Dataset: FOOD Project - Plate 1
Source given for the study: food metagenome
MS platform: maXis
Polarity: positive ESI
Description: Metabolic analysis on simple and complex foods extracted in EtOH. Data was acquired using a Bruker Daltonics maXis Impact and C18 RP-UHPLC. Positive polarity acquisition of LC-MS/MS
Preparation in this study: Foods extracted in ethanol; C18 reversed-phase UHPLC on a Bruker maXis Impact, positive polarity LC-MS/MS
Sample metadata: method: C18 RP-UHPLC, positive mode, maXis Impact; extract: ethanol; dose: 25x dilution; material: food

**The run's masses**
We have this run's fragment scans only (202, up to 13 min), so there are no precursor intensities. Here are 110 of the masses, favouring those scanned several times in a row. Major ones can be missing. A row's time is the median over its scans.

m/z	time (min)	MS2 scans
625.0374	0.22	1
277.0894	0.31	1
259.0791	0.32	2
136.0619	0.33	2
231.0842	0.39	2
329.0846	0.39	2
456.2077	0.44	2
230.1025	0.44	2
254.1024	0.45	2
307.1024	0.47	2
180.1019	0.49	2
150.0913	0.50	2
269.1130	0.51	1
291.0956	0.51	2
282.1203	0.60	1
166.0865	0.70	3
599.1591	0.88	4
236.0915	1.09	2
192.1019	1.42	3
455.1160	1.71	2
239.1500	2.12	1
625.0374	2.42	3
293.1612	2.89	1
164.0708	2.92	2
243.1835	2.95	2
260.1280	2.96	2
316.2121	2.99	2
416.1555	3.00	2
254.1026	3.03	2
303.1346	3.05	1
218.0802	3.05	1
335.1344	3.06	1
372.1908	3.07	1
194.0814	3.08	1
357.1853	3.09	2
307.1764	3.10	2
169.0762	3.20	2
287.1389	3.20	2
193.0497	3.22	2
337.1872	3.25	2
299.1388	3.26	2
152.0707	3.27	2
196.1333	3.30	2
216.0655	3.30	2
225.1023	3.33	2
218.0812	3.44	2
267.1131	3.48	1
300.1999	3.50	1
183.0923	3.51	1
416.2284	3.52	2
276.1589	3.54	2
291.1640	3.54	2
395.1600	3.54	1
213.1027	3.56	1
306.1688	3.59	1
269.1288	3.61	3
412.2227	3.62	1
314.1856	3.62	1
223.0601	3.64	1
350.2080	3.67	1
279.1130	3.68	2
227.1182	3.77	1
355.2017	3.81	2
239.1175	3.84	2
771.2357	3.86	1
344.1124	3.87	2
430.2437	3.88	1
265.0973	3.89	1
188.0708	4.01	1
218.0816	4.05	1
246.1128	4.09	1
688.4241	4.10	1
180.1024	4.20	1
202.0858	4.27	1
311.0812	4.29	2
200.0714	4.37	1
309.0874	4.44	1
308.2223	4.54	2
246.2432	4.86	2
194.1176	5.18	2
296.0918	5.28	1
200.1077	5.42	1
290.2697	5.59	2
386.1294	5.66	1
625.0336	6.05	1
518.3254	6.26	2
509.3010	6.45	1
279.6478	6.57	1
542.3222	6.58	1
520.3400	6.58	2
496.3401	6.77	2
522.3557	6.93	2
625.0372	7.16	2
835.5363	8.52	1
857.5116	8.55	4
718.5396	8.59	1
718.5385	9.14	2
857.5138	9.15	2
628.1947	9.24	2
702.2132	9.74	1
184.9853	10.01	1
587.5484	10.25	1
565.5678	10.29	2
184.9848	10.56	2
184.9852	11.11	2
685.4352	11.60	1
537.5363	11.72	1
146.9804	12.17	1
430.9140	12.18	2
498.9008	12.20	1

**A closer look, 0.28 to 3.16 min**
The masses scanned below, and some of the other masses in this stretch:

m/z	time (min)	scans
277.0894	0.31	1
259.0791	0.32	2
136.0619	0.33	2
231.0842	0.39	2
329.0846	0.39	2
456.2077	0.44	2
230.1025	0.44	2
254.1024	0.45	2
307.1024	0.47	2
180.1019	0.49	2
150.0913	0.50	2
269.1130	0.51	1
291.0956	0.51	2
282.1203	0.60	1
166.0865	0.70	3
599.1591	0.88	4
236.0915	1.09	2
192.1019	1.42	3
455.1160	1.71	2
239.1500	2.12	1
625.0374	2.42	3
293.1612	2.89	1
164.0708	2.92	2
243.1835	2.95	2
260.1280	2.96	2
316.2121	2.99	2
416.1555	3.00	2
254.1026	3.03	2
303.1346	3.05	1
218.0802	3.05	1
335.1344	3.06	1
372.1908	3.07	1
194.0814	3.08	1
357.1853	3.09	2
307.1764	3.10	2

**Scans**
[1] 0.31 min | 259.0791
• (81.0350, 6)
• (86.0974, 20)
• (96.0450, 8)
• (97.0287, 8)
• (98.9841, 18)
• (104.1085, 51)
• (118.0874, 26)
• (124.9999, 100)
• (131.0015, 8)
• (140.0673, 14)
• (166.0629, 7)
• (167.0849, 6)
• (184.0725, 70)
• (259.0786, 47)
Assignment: Small ions: 97.0287 C5H5O2+, 96.0450 C5H6NO+. No formula scored well. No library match.

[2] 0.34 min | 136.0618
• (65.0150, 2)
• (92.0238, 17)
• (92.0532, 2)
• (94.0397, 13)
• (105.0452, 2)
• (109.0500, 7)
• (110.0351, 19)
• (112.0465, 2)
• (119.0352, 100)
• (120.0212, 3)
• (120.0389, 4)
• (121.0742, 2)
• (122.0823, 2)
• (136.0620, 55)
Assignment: Ion formula C5H6N5+; adduct and structure open. A better scan would help confirm this. (p = 0.98).
Annotated peaks:
  92.0238 C4H2N3+
  94.0397 C4H4N3+
  119.0352 C5H3N4+
  136.0620 C5H6N5+ precursor

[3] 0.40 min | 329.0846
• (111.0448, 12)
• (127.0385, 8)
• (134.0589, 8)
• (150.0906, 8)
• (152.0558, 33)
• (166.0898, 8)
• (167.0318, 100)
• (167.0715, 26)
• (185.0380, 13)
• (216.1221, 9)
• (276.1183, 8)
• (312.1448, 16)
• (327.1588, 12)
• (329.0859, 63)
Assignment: Tentative composition C12H18NaO9+. (p = 0.53).
Annotated peaks:
  111.0448 C6H7O2+
  127.0385 C6H7O3+
  167.0318 C6H8NaO4+
  167.0715 C9H11O3+
  329.0859 C12H18NaO9+ precursor

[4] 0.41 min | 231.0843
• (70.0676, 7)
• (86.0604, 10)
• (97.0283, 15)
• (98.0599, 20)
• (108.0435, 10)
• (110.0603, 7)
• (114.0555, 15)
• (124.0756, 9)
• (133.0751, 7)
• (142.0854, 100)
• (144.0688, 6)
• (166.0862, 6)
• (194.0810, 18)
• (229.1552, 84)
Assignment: Small ions: 114.0555 C5H8NO2+, 110.0603 C6H8NO+, 86.0604 C4H8NO+. No formula scored well. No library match.

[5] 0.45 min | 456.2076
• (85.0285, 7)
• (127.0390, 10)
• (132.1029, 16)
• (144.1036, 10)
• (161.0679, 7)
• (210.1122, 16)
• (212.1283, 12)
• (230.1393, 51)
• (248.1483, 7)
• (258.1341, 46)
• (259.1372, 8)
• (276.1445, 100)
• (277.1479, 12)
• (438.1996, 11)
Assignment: Ion C18H34NO12+, likely [M+H]+ of C18H33NO12; structure open. (p = 0.98).
Annotated peaks:
  85.0285 C4H5O2+
  127.0390 C6H7O3+
  132.1029 C6H14NO2+
  210.1122 C11H16NO3+
  212.1283 C11H18NO3+
  230.1393 C11H20NO4+
  248.1483 C11H22NO5+
  258.1341 C12H20NO5+
  276.1445 C12H22NO6+
  438.1996 C18H32NO11+
Candidates for C18H33NO12 [M+H]+, with the chance of each:
  CC(C)CC(NCC1(O)OCC(O)C(OC2OC(CO)C(O)C(O)C2O)C1O)C(=O)O (23%)
  CC(C)CC(NCC1(O)OC(CO)C(OC2OC(CO)C(O)C(O)C2O)C1O)C(=O)O (13%)
  not listed (64%)

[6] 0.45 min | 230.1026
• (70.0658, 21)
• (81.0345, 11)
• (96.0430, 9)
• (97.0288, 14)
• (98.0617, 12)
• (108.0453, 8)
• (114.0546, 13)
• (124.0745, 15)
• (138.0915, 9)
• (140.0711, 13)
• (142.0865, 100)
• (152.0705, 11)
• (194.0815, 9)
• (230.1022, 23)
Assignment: Ion formula C10H16NO5+; adduct and structure open. (p = 0.96).
Annotated peaks:
  70.0658 C4H8N+
  81.0345 C5H5O+
  97.0288 C5H5O2+
  108.0453 C6H6NO+
  114.0546 C5H8NO2+
  138.0915 C8H12NO+
  140.0711 C7H10NO2+
  142.0865 C7H12NO2+
  152.0705 C8H10NO2+
  194.0815 C10H12NO3+
  230.1022 C10H16NO5+ precursor

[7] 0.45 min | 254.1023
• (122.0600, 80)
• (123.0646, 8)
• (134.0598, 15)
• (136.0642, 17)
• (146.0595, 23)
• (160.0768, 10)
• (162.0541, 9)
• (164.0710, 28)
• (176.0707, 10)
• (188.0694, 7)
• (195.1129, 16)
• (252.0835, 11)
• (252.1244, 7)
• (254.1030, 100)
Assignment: Ion formula C12H16NO5+; adduct and structure open. (p = 0.97).
Annotated peaks:
  122.0600 C7H8NO+
  134.0598 C8H8NO+
  146.0595 C9H8NO+
  160.0768 C10H10NO+
  164.0710 C9H10NO2+
  176.0707 C10H10NO2+
  254.1030 C12H16NO5+ precursor
Candidates, with the chance of each:
  O=C(CNc1ccc(O)cc1)C(O)C(O)C(O)CO as [M+H-H2O]+ (in silico) (5%)
  O=Cc1ccc2n1CC1(CC(O)C(CO)O1)OC2 as [M+H]+ (5%)
  not listed (90%)

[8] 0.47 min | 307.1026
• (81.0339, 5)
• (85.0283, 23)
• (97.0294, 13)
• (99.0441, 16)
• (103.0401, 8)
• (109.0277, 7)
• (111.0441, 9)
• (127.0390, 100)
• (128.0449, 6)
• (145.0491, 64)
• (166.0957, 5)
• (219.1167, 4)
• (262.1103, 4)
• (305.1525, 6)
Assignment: Ion formula C12H19O9+; adduct and structure open. (p = 0.98).
Annotated peaks:
  81.0339 C5H5O+
  85.0283 C4H5O2+
  97.0294 C5H5O2+
  99.0441 C5H7O2+
  109.0277 C6H5O2+
  111.0441 C6H7O2+
  127.0390 C6H7O3+
  145.0491 C6H9O4+

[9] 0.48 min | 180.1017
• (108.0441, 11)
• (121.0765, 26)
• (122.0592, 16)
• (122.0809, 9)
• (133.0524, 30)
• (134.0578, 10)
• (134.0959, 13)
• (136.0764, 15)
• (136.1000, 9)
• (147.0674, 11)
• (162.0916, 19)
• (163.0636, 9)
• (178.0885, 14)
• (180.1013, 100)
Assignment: Ion formula C10H14NO2+; adduct and structure open.

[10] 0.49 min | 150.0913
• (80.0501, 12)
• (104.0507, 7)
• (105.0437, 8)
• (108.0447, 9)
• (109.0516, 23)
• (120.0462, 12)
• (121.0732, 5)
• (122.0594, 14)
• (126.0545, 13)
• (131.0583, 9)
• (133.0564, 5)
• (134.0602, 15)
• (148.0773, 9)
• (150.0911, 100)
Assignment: Ion formula C9H12NO+; adduct and structure open. A better scan would help confirm this.

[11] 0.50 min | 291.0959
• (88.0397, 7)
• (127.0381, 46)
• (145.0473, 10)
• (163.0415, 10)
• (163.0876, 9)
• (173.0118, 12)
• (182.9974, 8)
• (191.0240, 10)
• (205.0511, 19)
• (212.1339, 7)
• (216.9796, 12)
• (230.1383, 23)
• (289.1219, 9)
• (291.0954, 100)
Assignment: Small ions: 88.0397 C3H6NO2+. No formula scored well. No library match.

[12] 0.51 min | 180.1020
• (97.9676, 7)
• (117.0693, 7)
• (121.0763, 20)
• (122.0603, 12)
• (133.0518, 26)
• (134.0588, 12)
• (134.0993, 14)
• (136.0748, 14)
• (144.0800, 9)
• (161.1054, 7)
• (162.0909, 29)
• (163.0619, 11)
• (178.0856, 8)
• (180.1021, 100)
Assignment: Ion formula C10H14NO2+; adduct and structure open.

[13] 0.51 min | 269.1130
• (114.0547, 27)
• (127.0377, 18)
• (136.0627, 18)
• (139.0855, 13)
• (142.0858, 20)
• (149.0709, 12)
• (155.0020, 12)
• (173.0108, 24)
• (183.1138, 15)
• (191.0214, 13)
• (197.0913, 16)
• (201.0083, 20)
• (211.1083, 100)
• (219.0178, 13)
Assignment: Tentative composition C12H17N2O5+. (p = 0.55).
Annotated peaks:
  114.0547 C5H8NO2+
  136.0627 C7H8N2O+•
  142.0858 C7H12NO2+
  149.0709 C8H9N2O+
  183.1138 C9H15N2O2+
  191.0214 C9H5NO4+•
  197.0913 C9H13N2O3+
  211.1083 C10H15N2O3+

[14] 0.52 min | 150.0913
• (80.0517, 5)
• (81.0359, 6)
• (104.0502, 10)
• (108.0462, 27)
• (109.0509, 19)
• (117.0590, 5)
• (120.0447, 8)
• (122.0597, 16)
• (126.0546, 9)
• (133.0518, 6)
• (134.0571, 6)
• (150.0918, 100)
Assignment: Tentative composition C9H12NO+. A better scan would help confirm this.

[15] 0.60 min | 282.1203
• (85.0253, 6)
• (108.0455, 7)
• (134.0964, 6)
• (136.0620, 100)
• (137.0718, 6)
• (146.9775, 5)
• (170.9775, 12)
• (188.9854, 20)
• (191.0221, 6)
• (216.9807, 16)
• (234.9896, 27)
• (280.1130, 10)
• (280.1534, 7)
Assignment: Ion C11H16N5O4+, likely [M+H]+ of C11H15N5O4; structure open. (p = 0.70).
Annotated peaks:
  108.0455 C6H6NO+
  134.0964 C9H12N+
  136.0620 C5H6N5+
  137.0718 C7H9N2O+
Candidates, with the chance of each:
  3'-O-Methyladenosine, COC1C(CO)OC(n2cnc3c(N)ncnc32)C1O as [M+H]+ (4%)
  5'-O-methyladenosine, COCC1OC([n+]2cnc3c(N)[nH]cnc2-3)C(O)C1O as [M]+ (4%)
  CC1(O)C(CO)OC(n2cnc3c(N)ncnc32)C1O as [M+H]+ (3%)
  2-(6-aminopurin-9-yl)-6-methyloxane-3,4,5-triol, CC1OC(n2cnc3c(N)ncnc32)C(O)C(O)C1O as [M+H]+ (3%)
  not listed (86%)

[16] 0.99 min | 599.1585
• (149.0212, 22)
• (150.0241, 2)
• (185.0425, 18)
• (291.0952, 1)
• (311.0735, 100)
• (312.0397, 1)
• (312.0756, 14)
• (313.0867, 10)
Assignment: Ion formula C24H32NaO16+; adduct and structure open. (p = 0.98).
Annotated peaks:
  149.0212 C6H6NaO3+
  185.0425 C6H10NaO5+
  311.0735 C12H16NaO8+
  313.0867 C21H13O3+

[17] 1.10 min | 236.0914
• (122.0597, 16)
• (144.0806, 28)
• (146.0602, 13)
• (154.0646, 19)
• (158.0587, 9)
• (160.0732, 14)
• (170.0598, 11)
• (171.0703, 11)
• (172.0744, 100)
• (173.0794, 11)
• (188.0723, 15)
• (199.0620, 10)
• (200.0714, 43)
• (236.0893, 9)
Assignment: Ion C12H14NO4+, likely [M+H]+ of C12H13NO4; structure open.

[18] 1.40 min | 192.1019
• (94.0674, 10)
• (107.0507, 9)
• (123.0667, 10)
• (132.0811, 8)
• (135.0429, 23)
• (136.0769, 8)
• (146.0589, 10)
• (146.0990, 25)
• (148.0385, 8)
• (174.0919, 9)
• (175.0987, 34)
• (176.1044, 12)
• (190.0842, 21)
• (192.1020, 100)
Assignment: Ion formula C11H14NO2+; adduct and structure open. A better scan would help confirm this.

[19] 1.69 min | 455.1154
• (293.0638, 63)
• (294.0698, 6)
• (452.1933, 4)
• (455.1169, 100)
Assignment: Ion C18H24NaO12+, likely [M+Na]+ of C18H24O12; structure open. A better scan would help confirm this. (p = 0.87).
Annotated peaks:
  293.0638 C12H14NaO7+
  455.1169 C18H24NaO12+ precursor
Candidates for C18H24O12 [M+Na]+, with the chance of each:
  Griselinoside, COC(=O)C1=COC(OC2OC(CO)C(O)C(O)C2O)C2C(C(=O)OC)CC(=O)C12 (23%)
  Asperulosidic acid, CC(=O)OCC1=CC(O)C2C(C(=O)O)=COC(OC3OC(CO)C(O)C(O)C3O)C12 (8%)
  not listed (69%)

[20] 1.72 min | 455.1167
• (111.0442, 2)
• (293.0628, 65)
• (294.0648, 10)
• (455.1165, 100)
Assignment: Ion C18H24NaO12+, likely [M+Na]+ of C18H24O12; structure open. (p = 0.70).
Annotated peaks:
  293.0628 C12H14NaO7+
  455.1165 C18H24NaO12+ precursor

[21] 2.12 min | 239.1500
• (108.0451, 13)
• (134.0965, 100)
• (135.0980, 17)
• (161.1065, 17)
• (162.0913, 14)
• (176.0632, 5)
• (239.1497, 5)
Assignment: Small ions: 134.0965 C9H12N+, 108.0451 C6H6NO+. Formula candidates: C11H19N4O2+, score 0.19. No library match.

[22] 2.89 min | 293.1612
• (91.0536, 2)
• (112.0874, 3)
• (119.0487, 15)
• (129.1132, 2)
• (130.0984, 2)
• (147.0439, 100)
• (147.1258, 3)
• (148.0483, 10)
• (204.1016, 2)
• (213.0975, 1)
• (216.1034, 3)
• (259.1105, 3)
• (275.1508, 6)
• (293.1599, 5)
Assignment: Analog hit: Coumaroyl agmatine | NC(N)=NCCCCNC(=O)C=Cc1ccc(O)cc1 | [M+H]+ | delta +15.9949 | +O. Formula C14H20N4O3, [M+H]+. Reads as an extra oxygen (hydroxylated or oxidized form). Treat the relationship as a lead only.
Annotated peaks:
  91.0536 C7H7+
  119.0487 C8H7O+
  130.0984 C5H12N3O+
  147.0439 C9H7O2+
  293.1599 C14H21N4O3+ precursor

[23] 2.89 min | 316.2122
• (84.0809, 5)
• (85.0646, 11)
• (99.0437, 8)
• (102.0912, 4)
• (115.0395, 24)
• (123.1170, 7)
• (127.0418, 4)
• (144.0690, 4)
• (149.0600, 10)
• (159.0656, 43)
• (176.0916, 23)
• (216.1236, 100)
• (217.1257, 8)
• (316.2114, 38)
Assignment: [M+H]+ of C16H29NO5; best candidate, uncertain: COC(=O)CCC(=O)OCCN1C(C)(C)CC(O)CC1(C)C. (p = 0.65).
Annotated peaks:
  84.0809 C5H10N+
  85.0646 C5H9O+
  99.0437 C5H7O2+
  102.0912 C5H12NO+
  115.0395 C5H7O3+
  123.1170 C9H15+
  149.0600 C9H9O2+
  159.0656 C7H11O4+
  176.0916 C7H14NO4+
  216.1236 C10H18NO4+
  316.2114 C16H30NO5+ precursor
Candidates for C16H29NO5 [M+H]+, with the chance of each:
  COC(=O)CCC(=O)OCCN1C(C)(C)CC(O)CC1(C)C (65%)
  C=C(CC(=O)OC)OOCCN1C(C)(C)CC(O)CC1(C)C (6%)
  COC(=O)CCC(=O)OCCN1C(C)(C)CCC(O)C1(C)C (3%)
  not listed (26%)

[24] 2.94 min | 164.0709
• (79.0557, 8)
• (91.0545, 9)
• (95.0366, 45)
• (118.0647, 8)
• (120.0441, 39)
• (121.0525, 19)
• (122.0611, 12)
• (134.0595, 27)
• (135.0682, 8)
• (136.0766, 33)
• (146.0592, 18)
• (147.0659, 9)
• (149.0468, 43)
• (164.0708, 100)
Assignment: Ion C9H10NO2+, likely [M+H]+ of C9H9NO2; structure open. (p = 0.77).
Annotated peaks:
  91.0545 C7H7+
  95.0366 C5H5NO+•
  118.0647 C8H8N+
  120.0441 C7H6NO+
  121.0525 C7H7NO+•
  122.0611 C7H8NO+
  134.0595 C8H8NO+
  135.0682 C8H9NO+•
  136.0766 C8H10NO+
  149.0468 C8H7NO2+•
  164.0708 C9H10NO2+ precursor

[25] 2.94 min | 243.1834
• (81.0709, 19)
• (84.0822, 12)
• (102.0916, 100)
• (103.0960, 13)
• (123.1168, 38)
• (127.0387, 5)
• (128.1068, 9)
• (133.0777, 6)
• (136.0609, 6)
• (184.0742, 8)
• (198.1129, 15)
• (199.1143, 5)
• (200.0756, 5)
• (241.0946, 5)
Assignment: Small ions: 123.1168 C9H15+, 102.0916 C5H12NO+, 81.0709 C6H9+. No formula scored well. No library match.

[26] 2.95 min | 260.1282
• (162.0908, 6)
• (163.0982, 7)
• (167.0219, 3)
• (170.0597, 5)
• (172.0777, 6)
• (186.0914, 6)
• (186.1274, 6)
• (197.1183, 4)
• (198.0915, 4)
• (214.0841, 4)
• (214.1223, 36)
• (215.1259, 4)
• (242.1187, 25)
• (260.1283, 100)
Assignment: Ion C15H18NO3+, likely [M+H]+ of C15H17NO3; structure open. (p = 0.89).
Annotated peaks:
  162.0908 C10H12NO+
  170.0597 C11H8NO+
  186.0914 C12H12NO+
  186.1274 C13H16N+
  198.0915 C13H12NO+
  214.1223 C14H16NO+
  242.1187 C15H16NO2+
  260.1283 C15H18NO3+ precursor

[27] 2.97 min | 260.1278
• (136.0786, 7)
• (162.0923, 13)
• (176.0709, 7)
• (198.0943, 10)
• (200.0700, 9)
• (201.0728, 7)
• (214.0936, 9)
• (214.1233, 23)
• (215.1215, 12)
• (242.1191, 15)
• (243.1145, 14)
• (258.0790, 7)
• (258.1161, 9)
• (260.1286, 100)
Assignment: Ion formula C15H18NO3+; adduct and structure open.

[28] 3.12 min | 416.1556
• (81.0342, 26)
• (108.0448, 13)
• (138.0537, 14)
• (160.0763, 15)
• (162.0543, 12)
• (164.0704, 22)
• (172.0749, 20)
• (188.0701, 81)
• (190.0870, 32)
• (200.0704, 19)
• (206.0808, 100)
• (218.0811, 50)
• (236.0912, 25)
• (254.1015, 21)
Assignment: Ion C18H26NO10+, likely [M+H]+ of C18H25NO10; structure open. (p = 0.94).
Annotated peaks:
  81.0342 C5H5O+
  108.0448 C6H6NO+
  160.0763 C10H10NO+
  162.0543 C9H8NO2+
  164.0704 C9H10NO2+
  188.0701 C11H10NO2+
  190.0870 C11H12NO2+
  200.0704 C12H10NO2+
  206.0808 C11H12NO3+
  218.0811 C12H12NO3+
  236.0912 C12H14NO4+
  254.1015 C12H16NO5+

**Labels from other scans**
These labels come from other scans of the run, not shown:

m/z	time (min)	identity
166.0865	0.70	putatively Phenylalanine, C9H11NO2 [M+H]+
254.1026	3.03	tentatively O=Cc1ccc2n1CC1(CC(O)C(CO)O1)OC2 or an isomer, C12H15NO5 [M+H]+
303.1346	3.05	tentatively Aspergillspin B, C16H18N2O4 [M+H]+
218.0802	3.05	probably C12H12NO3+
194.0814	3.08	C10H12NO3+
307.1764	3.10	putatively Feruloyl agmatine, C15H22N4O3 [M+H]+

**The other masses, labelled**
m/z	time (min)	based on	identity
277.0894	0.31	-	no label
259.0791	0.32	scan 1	no label
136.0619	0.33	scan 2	probably C5H6N5+
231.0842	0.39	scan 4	no label
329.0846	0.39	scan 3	tentatively C12H18NaO9+
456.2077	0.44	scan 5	probably C18H33NO12 [M+H]+
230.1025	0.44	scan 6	C10H16NO5+
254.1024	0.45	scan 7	C12H16NO5+
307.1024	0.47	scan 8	C12H19O9+
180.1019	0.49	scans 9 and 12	probably C10H14NO2+
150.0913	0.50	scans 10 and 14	probably C9H12NO+
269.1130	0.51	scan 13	tentatively C12H17N2O5+
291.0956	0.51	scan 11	no label
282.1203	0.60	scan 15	probably C11H15N5O4 [M+H]+
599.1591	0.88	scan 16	C24H32NaO16+
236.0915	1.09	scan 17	probably C12H13NO4 [M+H]+
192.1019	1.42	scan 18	probably C11H14NO2+
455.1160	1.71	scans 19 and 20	probably C18H24O12 [M+Na]+
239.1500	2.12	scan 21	no label
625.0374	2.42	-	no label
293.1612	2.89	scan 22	probably C14H20N4O3 [M+H]+
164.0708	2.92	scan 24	probably C9H9NO2 [M+H]+
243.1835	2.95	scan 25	no label
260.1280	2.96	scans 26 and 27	probably C15H17NO3 [M+H]+
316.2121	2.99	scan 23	tentatively COC(=O)CCC(=O)OCCN1C(C)(C)CC(O)CC1(C)C, C16H29NO5 [M+H]+, usually a lab contaminant
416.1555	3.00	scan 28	probably C18H25NO10 [M+H]+
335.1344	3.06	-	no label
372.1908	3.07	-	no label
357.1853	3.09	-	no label